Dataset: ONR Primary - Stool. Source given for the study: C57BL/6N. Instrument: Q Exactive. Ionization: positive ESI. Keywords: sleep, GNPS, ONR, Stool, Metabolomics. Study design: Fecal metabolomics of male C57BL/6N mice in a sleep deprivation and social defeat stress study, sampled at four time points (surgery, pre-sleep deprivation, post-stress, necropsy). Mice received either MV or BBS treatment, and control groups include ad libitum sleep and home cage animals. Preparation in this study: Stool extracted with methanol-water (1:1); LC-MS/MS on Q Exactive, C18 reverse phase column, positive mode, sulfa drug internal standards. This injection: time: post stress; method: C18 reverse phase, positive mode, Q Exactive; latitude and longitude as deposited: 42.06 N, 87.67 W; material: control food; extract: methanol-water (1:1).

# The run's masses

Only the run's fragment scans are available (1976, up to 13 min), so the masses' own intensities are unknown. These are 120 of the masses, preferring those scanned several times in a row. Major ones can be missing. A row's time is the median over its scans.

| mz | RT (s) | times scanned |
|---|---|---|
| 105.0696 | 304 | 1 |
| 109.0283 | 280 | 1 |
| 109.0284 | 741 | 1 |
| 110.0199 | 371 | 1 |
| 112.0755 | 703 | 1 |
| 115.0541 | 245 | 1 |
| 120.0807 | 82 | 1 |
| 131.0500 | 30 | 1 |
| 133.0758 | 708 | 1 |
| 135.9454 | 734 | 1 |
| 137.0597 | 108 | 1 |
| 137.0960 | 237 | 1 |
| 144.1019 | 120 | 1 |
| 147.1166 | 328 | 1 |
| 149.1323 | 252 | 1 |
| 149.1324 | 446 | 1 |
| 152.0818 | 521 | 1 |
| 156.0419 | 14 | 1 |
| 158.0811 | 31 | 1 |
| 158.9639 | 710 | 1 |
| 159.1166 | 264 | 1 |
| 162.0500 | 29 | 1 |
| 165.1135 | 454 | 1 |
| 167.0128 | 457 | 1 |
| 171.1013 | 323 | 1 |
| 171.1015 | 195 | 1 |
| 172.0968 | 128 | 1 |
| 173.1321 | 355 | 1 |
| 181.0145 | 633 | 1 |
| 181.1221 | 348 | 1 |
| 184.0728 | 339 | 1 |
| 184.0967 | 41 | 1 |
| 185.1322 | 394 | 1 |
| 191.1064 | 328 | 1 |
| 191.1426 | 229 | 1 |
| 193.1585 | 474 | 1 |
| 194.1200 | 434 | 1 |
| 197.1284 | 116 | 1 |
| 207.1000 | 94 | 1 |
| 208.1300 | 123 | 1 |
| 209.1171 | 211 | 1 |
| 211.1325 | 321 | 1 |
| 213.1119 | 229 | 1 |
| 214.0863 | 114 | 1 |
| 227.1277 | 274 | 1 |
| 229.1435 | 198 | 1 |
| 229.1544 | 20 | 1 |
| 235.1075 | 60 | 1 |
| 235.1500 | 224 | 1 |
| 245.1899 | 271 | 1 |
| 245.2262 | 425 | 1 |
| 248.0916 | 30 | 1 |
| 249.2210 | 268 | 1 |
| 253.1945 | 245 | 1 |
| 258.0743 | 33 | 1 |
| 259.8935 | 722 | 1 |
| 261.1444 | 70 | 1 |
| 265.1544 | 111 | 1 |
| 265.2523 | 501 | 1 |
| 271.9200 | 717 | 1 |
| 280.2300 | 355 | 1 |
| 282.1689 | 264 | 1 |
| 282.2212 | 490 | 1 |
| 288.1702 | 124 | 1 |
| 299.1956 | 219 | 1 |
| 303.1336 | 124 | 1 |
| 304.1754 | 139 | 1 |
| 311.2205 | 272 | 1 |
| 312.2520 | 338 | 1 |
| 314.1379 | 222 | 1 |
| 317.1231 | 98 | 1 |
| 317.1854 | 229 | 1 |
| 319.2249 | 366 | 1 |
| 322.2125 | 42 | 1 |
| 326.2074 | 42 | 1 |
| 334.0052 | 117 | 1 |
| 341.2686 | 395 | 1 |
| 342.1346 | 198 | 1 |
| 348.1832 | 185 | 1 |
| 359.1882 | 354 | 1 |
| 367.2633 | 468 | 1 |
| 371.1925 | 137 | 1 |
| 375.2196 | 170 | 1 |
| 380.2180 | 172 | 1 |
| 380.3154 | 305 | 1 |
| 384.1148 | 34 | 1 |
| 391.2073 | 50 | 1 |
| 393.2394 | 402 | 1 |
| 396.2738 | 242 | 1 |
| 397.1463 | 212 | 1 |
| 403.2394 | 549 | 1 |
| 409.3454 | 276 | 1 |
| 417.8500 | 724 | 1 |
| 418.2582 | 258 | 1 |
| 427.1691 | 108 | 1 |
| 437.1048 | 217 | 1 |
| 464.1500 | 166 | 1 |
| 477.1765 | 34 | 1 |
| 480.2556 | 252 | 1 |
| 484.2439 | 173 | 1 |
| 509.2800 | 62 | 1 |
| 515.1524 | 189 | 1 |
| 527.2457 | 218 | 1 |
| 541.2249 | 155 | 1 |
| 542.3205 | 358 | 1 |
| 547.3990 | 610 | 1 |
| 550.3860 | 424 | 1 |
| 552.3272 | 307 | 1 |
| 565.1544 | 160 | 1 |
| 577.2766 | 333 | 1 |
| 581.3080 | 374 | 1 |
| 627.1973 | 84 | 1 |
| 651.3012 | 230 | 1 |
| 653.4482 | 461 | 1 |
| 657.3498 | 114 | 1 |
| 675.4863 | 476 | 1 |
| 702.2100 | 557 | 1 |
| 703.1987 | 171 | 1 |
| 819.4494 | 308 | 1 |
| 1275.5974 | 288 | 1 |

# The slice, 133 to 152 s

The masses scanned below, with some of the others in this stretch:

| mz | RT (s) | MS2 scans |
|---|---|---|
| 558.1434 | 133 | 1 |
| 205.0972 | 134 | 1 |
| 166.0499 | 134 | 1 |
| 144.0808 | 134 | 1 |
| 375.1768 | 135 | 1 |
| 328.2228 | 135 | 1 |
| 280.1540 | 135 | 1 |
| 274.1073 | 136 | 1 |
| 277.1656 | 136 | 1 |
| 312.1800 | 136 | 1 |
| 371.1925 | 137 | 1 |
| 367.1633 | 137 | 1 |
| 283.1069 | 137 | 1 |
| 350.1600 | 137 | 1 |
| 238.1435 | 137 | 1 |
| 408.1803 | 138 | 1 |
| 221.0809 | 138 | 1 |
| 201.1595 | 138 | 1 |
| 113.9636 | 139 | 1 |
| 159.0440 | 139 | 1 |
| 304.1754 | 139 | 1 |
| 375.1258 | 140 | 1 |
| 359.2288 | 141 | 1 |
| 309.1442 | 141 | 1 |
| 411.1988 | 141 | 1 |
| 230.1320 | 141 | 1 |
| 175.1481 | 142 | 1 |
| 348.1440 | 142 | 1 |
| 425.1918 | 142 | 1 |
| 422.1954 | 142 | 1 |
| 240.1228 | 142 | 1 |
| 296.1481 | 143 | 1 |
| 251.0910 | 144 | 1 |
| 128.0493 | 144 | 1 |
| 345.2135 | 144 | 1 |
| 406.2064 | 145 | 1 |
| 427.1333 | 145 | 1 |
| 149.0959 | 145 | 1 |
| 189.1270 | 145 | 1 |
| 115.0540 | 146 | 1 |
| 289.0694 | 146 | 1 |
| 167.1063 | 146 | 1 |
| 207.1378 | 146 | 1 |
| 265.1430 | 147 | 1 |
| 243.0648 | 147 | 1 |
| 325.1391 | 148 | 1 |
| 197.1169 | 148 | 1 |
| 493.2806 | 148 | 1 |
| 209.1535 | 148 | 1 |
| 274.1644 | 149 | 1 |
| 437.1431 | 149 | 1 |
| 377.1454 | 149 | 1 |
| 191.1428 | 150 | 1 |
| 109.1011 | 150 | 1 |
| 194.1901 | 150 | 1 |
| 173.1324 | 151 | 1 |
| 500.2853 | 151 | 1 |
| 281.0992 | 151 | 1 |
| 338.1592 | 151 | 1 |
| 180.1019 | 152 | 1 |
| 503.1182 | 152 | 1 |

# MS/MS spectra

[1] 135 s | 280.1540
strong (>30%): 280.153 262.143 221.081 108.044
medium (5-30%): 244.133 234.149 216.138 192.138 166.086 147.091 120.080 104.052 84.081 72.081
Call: Ion formula C15H22NO4+; adduct and structure open. Estimated probability 1.00.
Fragment ions:
- 72.081 C4H10N+
- 84.081 C5H10N+
- 108.044 C6H6NO+
- 120.080 C8H10N+
- 166.086 C9H12NO2+
- 192.138 C12H18NO+ (loss of C3H4O3)
- 216.138 C14H18NO+ (loss of CH2O2 + H2O)
- 221.081 C12H13O4+ (loss of C3H9N)
- 234.149 C14H20NO2+ (loss of CH2O2)
- 244.133 C15H18NO2+ (loss of 2 H2O)
- 262.143 C15H20NO3+ (loss of H2O)
- 280.153 precursor

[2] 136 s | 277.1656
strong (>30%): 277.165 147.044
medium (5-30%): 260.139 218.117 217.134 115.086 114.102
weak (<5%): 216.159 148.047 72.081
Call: C14H20N4O2, [M+H]+: Coumaroyl agmatine or an isomer (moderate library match). C(CCCNC(=O)C=Cc1ccc(O)cc1)N=C(N)N. Compound class: Phenylpropanoids and polyketides / Cinnamic acids and derivatives.
Fragment ions:
- 72.081 C4H10N+
- 114.102 C5H12N3+
- 115.086 C5H11N2O+
- 147.044 C9H7O2+
- 217.134 C13H17N2O+ (loss of CH4N2O)
- 218.117 C13H16NO2+ (loss of CH5N3)
- 260.139 C14H18N3O2+ (loss of NH3)
- 277.165 precursor

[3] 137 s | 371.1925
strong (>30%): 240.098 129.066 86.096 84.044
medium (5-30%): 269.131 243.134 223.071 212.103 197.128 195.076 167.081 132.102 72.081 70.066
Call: Likely formula C16H26N4O6 ([M+H]+, ion C16H27N4O6+). Estimated probability 0.82.
Chance of each structure for C16H26N4O6 [M+H]+:
- CC(C)CC(NC(=O)C(CCC(N)=O)NC(=O)C1CCC(=O)N1)C(=O)O (in silico): 0.09
- CCC(C)C(NC(=O)C(CCC(N)=O)NC(=O)C1CCC(=O)N1)C(=O)O (in silico): 0.03
- something else: 0.88
Fragment ions:
- 70.066 C4H8N+
- 72.081 C4H10N+
- 84.044 C4H6NO+
- 86.096 C5H12N+
- 129.066 C5H9N2O2+
- 132.102 C6H14NO2+
- 167.081 C8H11N2O2+
- 195.076 C9H11N2O3+
- 197.128 C10H17N2O2+
- 212.103 C9H14N3O3+
- 223.071 C10H11N2O4+
- 240.098 C10H14N3O4+
- 243.134 C11H19N2O4+

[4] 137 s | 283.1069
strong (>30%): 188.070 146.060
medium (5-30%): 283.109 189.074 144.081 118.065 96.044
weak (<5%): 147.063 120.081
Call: Ion formula C16H15N2O3+; adduct and structure open. Estimated probability 0.94.
Chance of each structure for C16H15N2O3 [M]+:
- O=C(O)C(Cc1c[nH]c2ccccc12)[n+]1cccc(O)c1 (in silico): 0.23
- something else: 0.77
Fragment ions:
- 96.044 C5H6NO+
- 118.065 C8H8N+
- 120.081 C8H10N+
- 144.081 C10H10N+
- 146.060 C9H8NO+
- 188.070 C11H10NO2+ (loss of C5H5NO)
- 283.109 precursor

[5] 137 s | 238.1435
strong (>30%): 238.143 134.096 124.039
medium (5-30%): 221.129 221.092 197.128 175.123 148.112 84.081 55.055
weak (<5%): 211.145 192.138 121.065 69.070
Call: Ion formula C13H20NO3+; adduct and structure open. Estimated probability 0.91.
Chance of each structure for C13H19NO3 [M+H]+:
- CCCC(C)(CO)COC(=O)c1cccnc1 (in silico): 0.11
- CCC1(CC)OC1CCN1C(=O)C=C(C)C1=O: 0.04
- something else: 0.85
Fragment ions:
- 55.055 C4H7+
- 69.070 C5H9+
- 84.081 C5H10N+
- 121.065 C8H9O+
- 124.039 C6H6NO2+
- 134.096 C9H12N+
- 148.112 C10H14N+ (loss of C3H6O3)
- 192.138 C12H18NO+ (loss of CH2O2)
- 238.143 precursor

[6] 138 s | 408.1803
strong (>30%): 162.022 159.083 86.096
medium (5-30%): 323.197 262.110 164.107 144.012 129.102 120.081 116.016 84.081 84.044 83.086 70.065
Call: Likely formula C16H29N3O7S ([M+H]+, ion C16H30N3O7S+). Estimated probability 0.92. Class: Carboxylic acids and derivatives.
Fragment ions:
- 70.065 C4H8N+
- 83.086 C6H11+
- 84.044 C4H6NO+
- 84.081 C5H10N+
- 86.096 C5H12N+
- 116.016 C4H6NOS+
- 120.081 C8H10N+
- 129.102 C6H13N2O+
- 144.012 C5H6NO2S+
- 159.083 C8H15OS+
- 162.022 C5H8NO3S+
- 164.107 C10H14NO+
- 262.110 C11H20NO4S+

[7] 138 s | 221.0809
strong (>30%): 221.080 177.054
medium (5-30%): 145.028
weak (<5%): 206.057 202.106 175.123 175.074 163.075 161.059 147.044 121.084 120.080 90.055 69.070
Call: Ion formula C12H13O4+; adduct and structure open. Estimated probability 0.99. Class: Cinnamic acids and derivatives.
Fragment ions:
- 69.070 C5H9+
- 145.028 C9H5O2+ (loss of C3H8O2)
- 147.044 C9H7O2+ (loss of C3H6O2)
- 161.059 C10H9O2+ (loss of C2H4O2)
- 163.075 C10H11O2+ (loss of C2H2O2)
- 177.054 C10H9O3+ (loss of C2H4O)
- 206.057 C11H10O4+•
- 221.080 precursor

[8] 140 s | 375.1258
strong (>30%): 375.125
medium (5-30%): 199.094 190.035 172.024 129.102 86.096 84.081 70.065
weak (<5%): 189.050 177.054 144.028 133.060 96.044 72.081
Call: Neutral losses: C6H8O6 to 199.094. Fragments with one fitting formula: 129.102 C6H13N2O+, 96.044 C5H6NO+, 86.096 C5H12N+, 84.081 C5H10N+, 72.081 C4H10N+, 70.065 C4H8N+. Possible markers: 86.096 (leucine or isoleucine immonium), 84.081 (lysine or pipecolate immonium), 70.065 (proline immonium). Formula candidates: C12H19N6O8+, score 0.08. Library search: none.

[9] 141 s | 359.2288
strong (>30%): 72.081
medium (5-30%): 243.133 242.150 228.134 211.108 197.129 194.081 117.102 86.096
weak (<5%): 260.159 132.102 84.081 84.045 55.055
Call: [M+H]+ of C16H30N4O5; a weak lead is Val-Gln-Ile, CCC(C)C(NC(=O)C(CCC(N)=O)NC(=O)C(N)C(C)C)C(=O)O or something close to it. Estimated probability 0.51. Class: Carboxylic acids and derivatives.
Chance of each structure for C16H30N4O5 [M+H]+:
- Val-Gln-Ile, CCC(C)C(NC(=O)C(CCC(N)=O)NC(=O)C(N)C(C)C)C(=O)O: 0.16
- Val-Gln-Leu, CC(C)CC(NC(=O)C(CCC(N)=O)NC(=O)C(N)C(C)C)C(=O)O: 0.13
- something else: 0.71
Fragment ions:
- 55.055 C4H7+
- 72.081 C4H10N+
- 84.045 C4H6NO+
- 84.081 C5H10N+
- 86.096 C5H12N+
- 117.102 C5H13N2O+
- 132.102 C6H14NO2+
- 194.081 C10H12NO3+
- 197.129 C10H17N2O2+
- 211.108 C10H15N2O3+
- 228.134 C10H18N3O3+
- 242.150 C11H20N3O3+
- 243.133 C11H19N2O4+
- 260.159 C11H22N3O4+ (loss of C5H9NO)

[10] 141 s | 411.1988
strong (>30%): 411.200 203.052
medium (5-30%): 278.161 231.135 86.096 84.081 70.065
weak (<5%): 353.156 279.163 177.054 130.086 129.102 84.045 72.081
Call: Neutral losses: C6H12O6 to 231.135. Fragments with one fitting formula: 130.086 C6H12NO2+, 129.102 C6H13N2O+, 86.096 C5H12N+, 84.081 C5H10N+, 84.045 C4H6NO+, 72.081 C4H10N+, 70.065 C4H8N+. Possible markers: 86.096 (leucine or isoleucine immonium), 84.081 (lysine or pipecolate immonium), 70.065 (proline immonium). No confident formula. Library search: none.

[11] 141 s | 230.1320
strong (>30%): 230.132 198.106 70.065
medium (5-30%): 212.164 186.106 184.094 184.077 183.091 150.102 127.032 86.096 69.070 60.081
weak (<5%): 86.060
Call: Neutral losses: CH4O to 198.106. Fragments with one fitting formula: 86.096 C5H12N+, 86.060 C4H8NO+, 70.065 C4H8N+, 69.070 C5H9+, 60.081 C3H10N+. Possible markers: 70.065 (proline immonium). Formula candidates: C10H20N3OS+, score 0.16. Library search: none.

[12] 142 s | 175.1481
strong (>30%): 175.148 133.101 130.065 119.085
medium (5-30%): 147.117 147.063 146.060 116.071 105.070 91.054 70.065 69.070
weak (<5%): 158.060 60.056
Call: Best ion formula, uncertain: C13H19+. A better scan would help confirm this.

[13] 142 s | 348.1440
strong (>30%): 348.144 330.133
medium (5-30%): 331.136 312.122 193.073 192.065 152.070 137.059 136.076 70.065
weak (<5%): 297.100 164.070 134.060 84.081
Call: Likely formula C18H21NO6 ([M+H]+, ion C18H22NO6+). Estimated probability 0.78.
Fragment ions:
- 70.065 C4H8N+
- 84.081 C5H10N+
- 134.060 C8H8NO+
- 136.076 C8H10NO+
- 137.059 C8H9O2+
- 152.070 C8H10NO2+
- 164.070 C9H10NO2+
- 192.065 C10H10NO3+
- 312.122 C18H18NO4+ (loss of 2 H2O)
- 330.133 C18H20NO5+ (loss of H2O)
- 348.144 precursor

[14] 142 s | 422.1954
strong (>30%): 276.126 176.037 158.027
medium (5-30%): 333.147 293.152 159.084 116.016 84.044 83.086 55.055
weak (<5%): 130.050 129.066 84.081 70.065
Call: Likely formula C17H31N3O7S ([M+H]+, ion C17H32N3O7S+). Estimated probability 0.73.
Fragment ions:
- 55.055 C4H7+
- 70.065 C4H8N+
- 83.086 C6H11+
- 84.044 C4H6NO+
- 116.016 C4H6NOS+
- 130.050 C5H8NO3+
- 158.027 C6H8NO2S+
- 159.084 C8H15OS+
- 176.037 C6H10NO3S+
- 276.126 C12H22NO4S+
- 293.152 C12H25N2O4S+
- 333.147 C14H25N2O5S+ (loss of C3H7NO2)

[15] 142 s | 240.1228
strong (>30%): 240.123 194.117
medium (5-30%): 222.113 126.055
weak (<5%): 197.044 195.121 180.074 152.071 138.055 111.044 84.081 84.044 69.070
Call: Likely formula C12H17NO4 ([M+H]+, ion C12H18NO4+). Estimated probability 0.97. Class: Carboxylic acids and derivatives.
Fragment ions:
- 126.055 C6H8NO2+
- 138.055 C7H8NO2+
- 152.071 C8H10NO2+ (loss of C4H8O2)
- 194.117 C11H16NO2+ (loss of CH2O2)
- 222.113 C12H16NO3+ (loss of H2O)
- 240.123 precursor

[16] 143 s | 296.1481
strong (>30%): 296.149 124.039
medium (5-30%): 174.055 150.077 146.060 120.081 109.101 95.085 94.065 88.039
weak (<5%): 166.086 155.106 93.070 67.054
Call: Fragments with one fitting formula: 150.077 C6H8N5+, 124.039 C6H6NO2+, 120.081 C8H10N+, 109.101 C8H13+, 95.085 C7H11+, 94.065 C6H8N+, 88.039 C3H6NO2+. Formula candidates: C15H22NO5+, score 0.20. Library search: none.

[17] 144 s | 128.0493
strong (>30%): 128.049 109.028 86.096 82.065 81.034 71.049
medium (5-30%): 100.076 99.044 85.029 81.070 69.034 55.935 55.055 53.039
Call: Fragments with one fitting formula: 55.055 C4H7+, 53.039 C4H5+. No confident formula. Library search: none.

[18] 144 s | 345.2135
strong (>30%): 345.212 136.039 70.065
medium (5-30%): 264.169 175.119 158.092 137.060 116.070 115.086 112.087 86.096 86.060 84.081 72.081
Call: Likely formula C15H28N4O5 ([M+H]+, ion C15H29N4O5+). A better scan would help confirm this. Estimated probability 0.77.
Chance of each structure for C15H28N4O5 [M+H]+:
- N=C(N)NCCCC(NC(=O)CCCCCCCC(=O)O)C(=O)O (in silico): 0.13
- something else: 0.87
Fragment ions:
- 70.065 C4H8N+
- 72.081 C4H10N+
- 84.081 C5H10N+
- 86.060 C4H8NO+
- 86.096 C5H12N+
- 112.087 C5H10N3+
- 115.086 C5H11N2O+
- 116.070 C5H10NO2+
- 136.039 C7H6NO2+
- 137.060 C8H9O2+
- 158.092 C6H12N3O2+
- 175.119 C6H15N4O2+
- 264.169 C14H22N3O2+
- 345.212 precursor

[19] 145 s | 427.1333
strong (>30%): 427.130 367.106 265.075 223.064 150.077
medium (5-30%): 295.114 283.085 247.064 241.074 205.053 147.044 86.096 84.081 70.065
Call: Fragments with one fitting formula: 150.077 C6H8N5+, 86.096 C5H12N+, 84.081 C5H10N+, 70.065 C4H8N+. Possible markers: 84.081 (lysine or pipecolate immonium), 70.065 (proline immonium). No confident formula. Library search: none.

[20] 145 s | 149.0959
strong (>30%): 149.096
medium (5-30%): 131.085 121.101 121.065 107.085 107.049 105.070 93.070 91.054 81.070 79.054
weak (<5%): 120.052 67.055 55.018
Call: Ion formula C10H13O+; adduct and structure open. Estimated probability 1.00.
Fragment ions:
- 55.018 C3H3O+ (loss of C7H10)
- 67.055 C5H7+ (loss of C5H6O)
- 79.054 C6H7+ (loss of C4H6O)
- 81.070 C6H9+ (loss of C4H4O)
- 91.054 C7H7+ (loss of C3H6O)
- 93.070 C7H9+ (loss of C3H4O)
- 105.070 C8H9+ (loss of C2H4O)
- 107.049 C7H7O+ (loss of C3H6)
- 107.085 C8H11+ (loss of C2H2O)
- 121.065 C8H9O+ (loss of C2H4)
- 121.101 C9H13+ (loss of CO)
- 131.085 C10H11+ (loss of H2O)
- 149.096 precursor

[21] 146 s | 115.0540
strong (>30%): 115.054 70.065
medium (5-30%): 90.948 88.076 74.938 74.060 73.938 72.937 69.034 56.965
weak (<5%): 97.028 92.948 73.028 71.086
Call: No confident formula. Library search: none.

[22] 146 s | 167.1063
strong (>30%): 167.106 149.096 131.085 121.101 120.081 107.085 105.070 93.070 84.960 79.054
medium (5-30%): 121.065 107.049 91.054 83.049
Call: Neutral losses: H2O to 149.096, 2 H2O to 131.085, CH2O2 to 121.101, C2H4O2 to 107.085. Fragments with one fitting formula: 149.096 C10H13O+, 121.101 C9H13+, 121.065 C8H9O+, 120.081 C8H10N+, 107.085 C8H11+, 107.049 C7H7O+, 105.070 C8H9+, 93.070 C7H9+, 91.054 C7H7+, 83.049 C5H7O+, 79.054 C6H7+. Possible markers: 120.081 (phenylalanine immonium), 91.054 (benzyl or tropylium). No confident formula. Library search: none.

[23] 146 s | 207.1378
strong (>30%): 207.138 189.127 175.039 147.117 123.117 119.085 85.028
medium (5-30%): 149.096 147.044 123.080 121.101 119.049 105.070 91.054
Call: Ion formula C13H19O2+; adduct and structure open. Estimated probability 1.00.
Fragment ions:
- 85.028 C4H5O2+
- 91.054 C7H7+
- 105.070 C8H9+
- 119.049 C8H7O+ (loss of C5H12O)
- 119.085 C9H11+ (loss of C4H8O2)
- 121.101 C9H13+ (loss of C4H6O2)
- 123.080 C8H11O+ (loss of C5H8O)
- 123.117 C9H15+ (loss of C4H4O2)
- 147.117 C11H15+ (loss of C2H4O2)
- 149.096 C10H13O+ (loss of C3H6O)
- 189.127 C13H17O+ (loss of H2O)
- 207.138 precursor

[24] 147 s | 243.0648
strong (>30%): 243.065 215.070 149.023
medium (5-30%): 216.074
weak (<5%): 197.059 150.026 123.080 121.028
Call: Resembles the [M]+ spectrum of Pelargonidin (Oc1ccc(-c2[o+]c3cc(O)cc(O)c3cc2O)cc1, m/z 271.0601); the precursor differs by -CO. (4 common, 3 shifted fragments) That gives C14H11O4+. Treat the relationship as a lead only.
Fragment ions:
- 121.028 C7H5O2+
- 149.023 C8H5O3+ (loss of C6H6O)
- 197.059 C13H9O2+ (loss of CH2O2)
- 215.070 C13H11O3+ (loss of CO)
- 243.065 precursor

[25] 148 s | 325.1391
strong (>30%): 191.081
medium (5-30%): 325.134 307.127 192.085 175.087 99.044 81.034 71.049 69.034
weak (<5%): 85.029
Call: Likely Quinoxalinedione + 2Methyl +, Cc1cc2[nH]c(=O)c(=O)n(CC(O)C(O)C(O)CO)c2cc1C (C15H20N2O6, [M+H]+). Estimated probability 0.84. Class: Diazanaphthalenes.
Chance of each structure for C15H20N2O6 [M+H]+:
- Quinoxalinedione + 2Methyl +, Cc1cc2[nH]c(=O)c(=O)n(CC(O)C(O)C(O)CO)c2cc1C: 0.84
- something else: 0.16
Fragment ions:
- 69.034 C4H5O+
- 71.049 C4H7O+
- 81.034 C5H5O+
- 99.044 C5H7O2+
- 175.087 C10H11N2O+
- 191.081 C10H11N2O2+ (piece *n1c(=O)c(=O)[nH]c2cc(C)c(C)cc21)

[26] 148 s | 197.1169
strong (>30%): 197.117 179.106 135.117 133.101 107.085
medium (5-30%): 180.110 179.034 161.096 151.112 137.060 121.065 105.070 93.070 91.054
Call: Neutral formula C11H16O3 ([M+H]+); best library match Loliolide, SMILES CC1(C)CC(O)CC2(C)OC(=O)C=C12. Regioisomers cannot be ruled out by MS2. Belongs to Organoheterocyclic compounds / Benzofurans.
Fragment ions:
- 91.054 C7H7+
- 93.070 C7H9+
- 105.070 C8H9+ (loss of C3H8O3)
- 107.085 C8H11+ (loss of C3H6O3)
- 121.065 C8H9O+ (loss of C3H8O2)
- 133.101 C10H13+ (loss of CH2O2 + H2O)
- 135.117 C10H15+ (loss of CH2O3)
- 137.060 C8H9O2+ (loss of C3H8O)
- 151.112 C10H15O+ (loss of CH2O2)
- 161.096 C11H13O+ (loss of 2 H2O)
- 179.106 C11H15O2+ (loss of H2O)
- 197.117 precursor

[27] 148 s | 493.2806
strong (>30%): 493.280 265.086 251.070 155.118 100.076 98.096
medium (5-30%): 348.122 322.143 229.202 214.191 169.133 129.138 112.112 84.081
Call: [M+H]+ of C28H36N4O4; a weak lead is O=C1C2c3cc(ccc3OC2c2ccc(O)cc2)C2CC(O)=NCCCN1CCCCNCCCN2 or something close to it. Estimated probability 0.50.
Chance of each structure for C28H36N4O4 [M+H]+:
- O=C1C2c3cc(ccc3OC2c2ccc(O)cc2)C2CC(O)=NCCCN1CCCCNCCCN2: 0.28
- O=C1CC2NCCCNCCCCN(CCCN1)C(=O)C=Cc1ccc(O)c(c1)Oc1ccc2cc1: 0.17
- O=C1CC2NCCCCNCCCN(CCCN1)C(=O)C1c3cc2ccc3OC1c1ccc(O)cc1: 0.05
- O=C1CC2NCCCNCCCCN(CCCN1)C(=O)C1c3c(cccc32)OC1c1ccc(O)cc1: 0.04
- something else: 0.46
Fragment ions:
- 84.081 C5H10N+
- 98.096 C6H12N+
- 100.076 C5H10NO+
- 112.112 C7H14N+
- 129.138 C7H17N2+
- 155.118 C8H15N2O+
- 169.133 C9H17N2O+
- 214.191 C11H24N3O+
- 229.202 C11H25N4O+
- 251.070 C16H11O3+
- 265.086 C17H13O3+
- 322.143 C20H20NO3+
- 348.122 C21H18NO4+
- 493.280 precursor

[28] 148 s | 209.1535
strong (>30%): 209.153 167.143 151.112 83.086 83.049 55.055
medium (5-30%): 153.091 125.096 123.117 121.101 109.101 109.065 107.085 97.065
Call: Ion formula C13H21O2+; adduct and structure open. Estimated probability 1.00.
Fragment ions:
- 55.055 C4H7+
- 83.049 C5H7O+
- 83.086 C6H11+
- 97.065 C6H9O+
- 107.085 C8H11+
- 109.065 C7H9O+
- 109.101 C8H13+
- 121.101 C9H13+ (loss of C4H8O2)
- 123.117 C9H15+ (loss of C4H6O2)
- 125.096 C8H13O+ (loss of C5H8O)
- 151.112 C10H15O+ (loss of C3H6O)
- 153.091 C9H13O2+ (loss of C4H8)
- 167.143 C11H19O+ (loss of C2H2O)
- 209.153 precursor

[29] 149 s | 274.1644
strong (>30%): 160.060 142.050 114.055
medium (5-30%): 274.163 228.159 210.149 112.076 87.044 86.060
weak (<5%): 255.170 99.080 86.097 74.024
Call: Likely formula C13H23NO5 ([M+H]+, ion C13H24NO5+). Estimated probability 0.99. Class: Carboxylic acids and derivatives.
Chance of each structure for C13H23NO5 [M+H]+:
- CCCCCC(=O)CC(NCCCC(=O)O)C(=O)O (in silico): 0.21
- something else: 0.79
Fragment ions:
- 86.060 C4H8NO+
- 87.044 C4H7O2+
- 112.076 C6H10NO+
- 114.055 C5H8NO2+
- 142.050 C6H8NO3+
- 160.060 C6H10NO4+
- 210.149 C12H20NO2+ (loss of CH2O2 + H2O)
- 228.159 C12H22NO3+ (loss of CH2O2)
- 274.163 precursor

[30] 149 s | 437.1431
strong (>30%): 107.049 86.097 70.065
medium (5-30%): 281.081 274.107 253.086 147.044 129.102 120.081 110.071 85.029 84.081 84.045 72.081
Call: Fragments with one fitting formula: 129.102 C6H13N2O+, 120.081 C8H10N+, 110.071 C5H8N3+, 107.049 C7H7O+, 86.097 C5H12N+, 85.029 C4H5O2+, 84.081 C5H10N+, 84.045 C4H6NO+, 72.081 C4H10N+, 70.065 C4H8N+. Possible markers: 86.097 (leucine or isoleucine immonium), 84.081 (lysine or pipecolate immonium), 70.065 (proline immonium). No confident formula. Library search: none.

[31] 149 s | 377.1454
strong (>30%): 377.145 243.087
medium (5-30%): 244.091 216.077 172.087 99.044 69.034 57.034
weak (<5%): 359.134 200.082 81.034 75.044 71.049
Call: [M+H]+ of Riboflavin (C17H20N4O6); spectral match. Cc1cc2nc3c(=O)[nH]c(=O)nc-3n(CC(O)C(O)C(O)CO)c2cc1C. Compound class: Organoheterocyclic compounds / Pteridines and derivatives.
Fragment ions:
- 57.034 C3H5O+
- 69.034 C4H5O+
- 71.049 C4H7O+
- 75.044 C3H7O2+
- 81.034 C5H5O+
- 99.044 C5H7O2+
- 172.087 C10H10N3+
- 200.082 C11H10N3O+
- 216.077 C11H10N3O2+
- 243.087 C12H11N4O2+ (piece *n1c2nc(=O)[nH]c(=O)c-2nc2cc(C)c(C)cc21)
- 359.134 C17H19N4O5+ (loss of H2O)
- 377.145 precursor

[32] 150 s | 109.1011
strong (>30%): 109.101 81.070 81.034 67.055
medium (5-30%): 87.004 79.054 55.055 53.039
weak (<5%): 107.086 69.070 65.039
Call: Ion formula C8H13+; adduct and structure open. Estimated probability 1.00.
Fragment ions:
- 53.039 C4H5+ (loss of C4H8)
- 55.055 C4H7+ (loss of C4H6)
- 67.055 C5H7+ (loss of C3H6)
- 79.054 C6H7+ (loss of C2H6)
- 81.070 C6H9+ (loss of C2H4)
- 109.101 precursor

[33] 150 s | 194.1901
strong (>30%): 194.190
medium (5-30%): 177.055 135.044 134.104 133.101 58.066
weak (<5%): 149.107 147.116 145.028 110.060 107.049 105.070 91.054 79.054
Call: Fragments with one fitting formula: 79.054 C6H7+, 58.066 C3H8N+. No confident formula. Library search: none.

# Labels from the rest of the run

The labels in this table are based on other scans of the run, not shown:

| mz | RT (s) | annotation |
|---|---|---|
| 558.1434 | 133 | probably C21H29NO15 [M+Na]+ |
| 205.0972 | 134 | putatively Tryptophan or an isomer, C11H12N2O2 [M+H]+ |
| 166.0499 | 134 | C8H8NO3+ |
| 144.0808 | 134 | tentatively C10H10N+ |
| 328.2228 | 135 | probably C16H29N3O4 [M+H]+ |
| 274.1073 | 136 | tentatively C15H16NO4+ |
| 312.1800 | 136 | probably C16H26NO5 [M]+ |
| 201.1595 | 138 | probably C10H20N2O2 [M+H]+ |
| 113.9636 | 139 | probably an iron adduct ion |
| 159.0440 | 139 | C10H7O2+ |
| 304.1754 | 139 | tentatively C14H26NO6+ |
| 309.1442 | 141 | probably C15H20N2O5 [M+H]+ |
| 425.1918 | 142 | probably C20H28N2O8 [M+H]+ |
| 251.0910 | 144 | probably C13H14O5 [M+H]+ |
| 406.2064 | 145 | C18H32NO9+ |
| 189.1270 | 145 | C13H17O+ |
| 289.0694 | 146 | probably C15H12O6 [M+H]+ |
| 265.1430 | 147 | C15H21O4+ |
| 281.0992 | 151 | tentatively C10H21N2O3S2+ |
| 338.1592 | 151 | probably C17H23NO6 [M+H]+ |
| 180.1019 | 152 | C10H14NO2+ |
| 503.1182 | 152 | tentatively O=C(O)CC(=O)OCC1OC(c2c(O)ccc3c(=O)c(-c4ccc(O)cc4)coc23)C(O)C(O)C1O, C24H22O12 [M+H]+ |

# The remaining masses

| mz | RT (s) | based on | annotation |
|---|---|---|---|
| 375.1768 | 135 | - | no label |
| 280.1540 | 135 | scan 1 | C15H22NO4+ |
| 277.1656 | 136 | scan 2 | tentatively Coumaroyl agmatine or an isomer, C14H20N4O2 [M+H]+ |
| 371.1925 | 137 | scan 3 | probably C16H26N4O6 [M+H]+ |
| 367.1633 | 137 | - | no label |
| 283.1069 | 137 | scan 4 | C16H15N2O3+ |
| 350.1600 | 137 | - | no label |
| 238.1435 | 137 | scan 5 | C13H20NO3+ |
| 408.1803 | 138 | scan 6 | probably C16H29N3O7S [M+H]+ |
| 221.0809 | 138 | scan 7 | C12H13O4+ |
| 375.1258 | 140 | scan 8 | no label |
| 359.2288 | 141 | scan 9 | tentatively Val-Gln-Ile or an isomer, C16H30N4O5 [M+H]+ |
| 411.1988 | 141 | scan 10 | no label |
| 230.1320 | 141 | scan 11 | no label |
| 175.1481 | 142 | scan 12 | tentatively C13H19+ |
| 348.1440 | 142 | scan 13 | probably C18H21NO6 [M+H]+ |
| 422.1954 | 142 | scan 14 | probably C17H31N3O7S [M+H]+ |
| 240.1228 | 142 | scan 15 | probably C12H17NO4 [M+H]+ |
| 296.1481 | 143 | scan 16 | no label |
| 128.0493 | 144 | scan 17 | no label |
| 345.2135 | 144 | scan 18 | probably C15H28N4O5 [M+H]+ |
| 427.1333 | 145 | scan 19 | no label |
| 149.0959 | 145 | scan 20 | C10H13O+ |
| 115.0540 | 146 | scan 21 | no label |
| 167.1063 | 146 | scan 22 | no label |
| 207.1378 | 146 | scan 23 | C13H19O2+ |
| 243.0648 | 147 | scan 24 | C14H11O4+ |
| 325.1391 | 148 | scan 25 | likely Quinoxalinedione + 2Methyl +, C15H20N2O6 [M+H]+ |
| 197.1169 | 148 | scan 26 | putatively Loliolide, C11H16O3 [M+H]+ |
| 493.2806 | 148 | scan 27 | tentatively O=C1C2c3cc(ccc3OC2c2ccc(O)cc2)C2CC(O)=NCCCN1CCCCNCCCN2 or an isomer, C28H36N4O4 [M+H]+ |
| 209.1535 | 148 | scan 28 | C13H21O2+ |
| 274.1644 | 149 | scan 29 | probably C13H23NO5 [M+H]+ |
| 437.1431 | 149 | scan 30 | no label |
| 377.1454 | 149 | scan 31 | putatively Riboflavin, C17H20N4O6 [M+H]+ |
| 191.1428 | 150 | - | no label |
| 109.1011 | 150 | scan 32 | C8H13+ |
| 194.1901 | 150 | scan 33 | no label |
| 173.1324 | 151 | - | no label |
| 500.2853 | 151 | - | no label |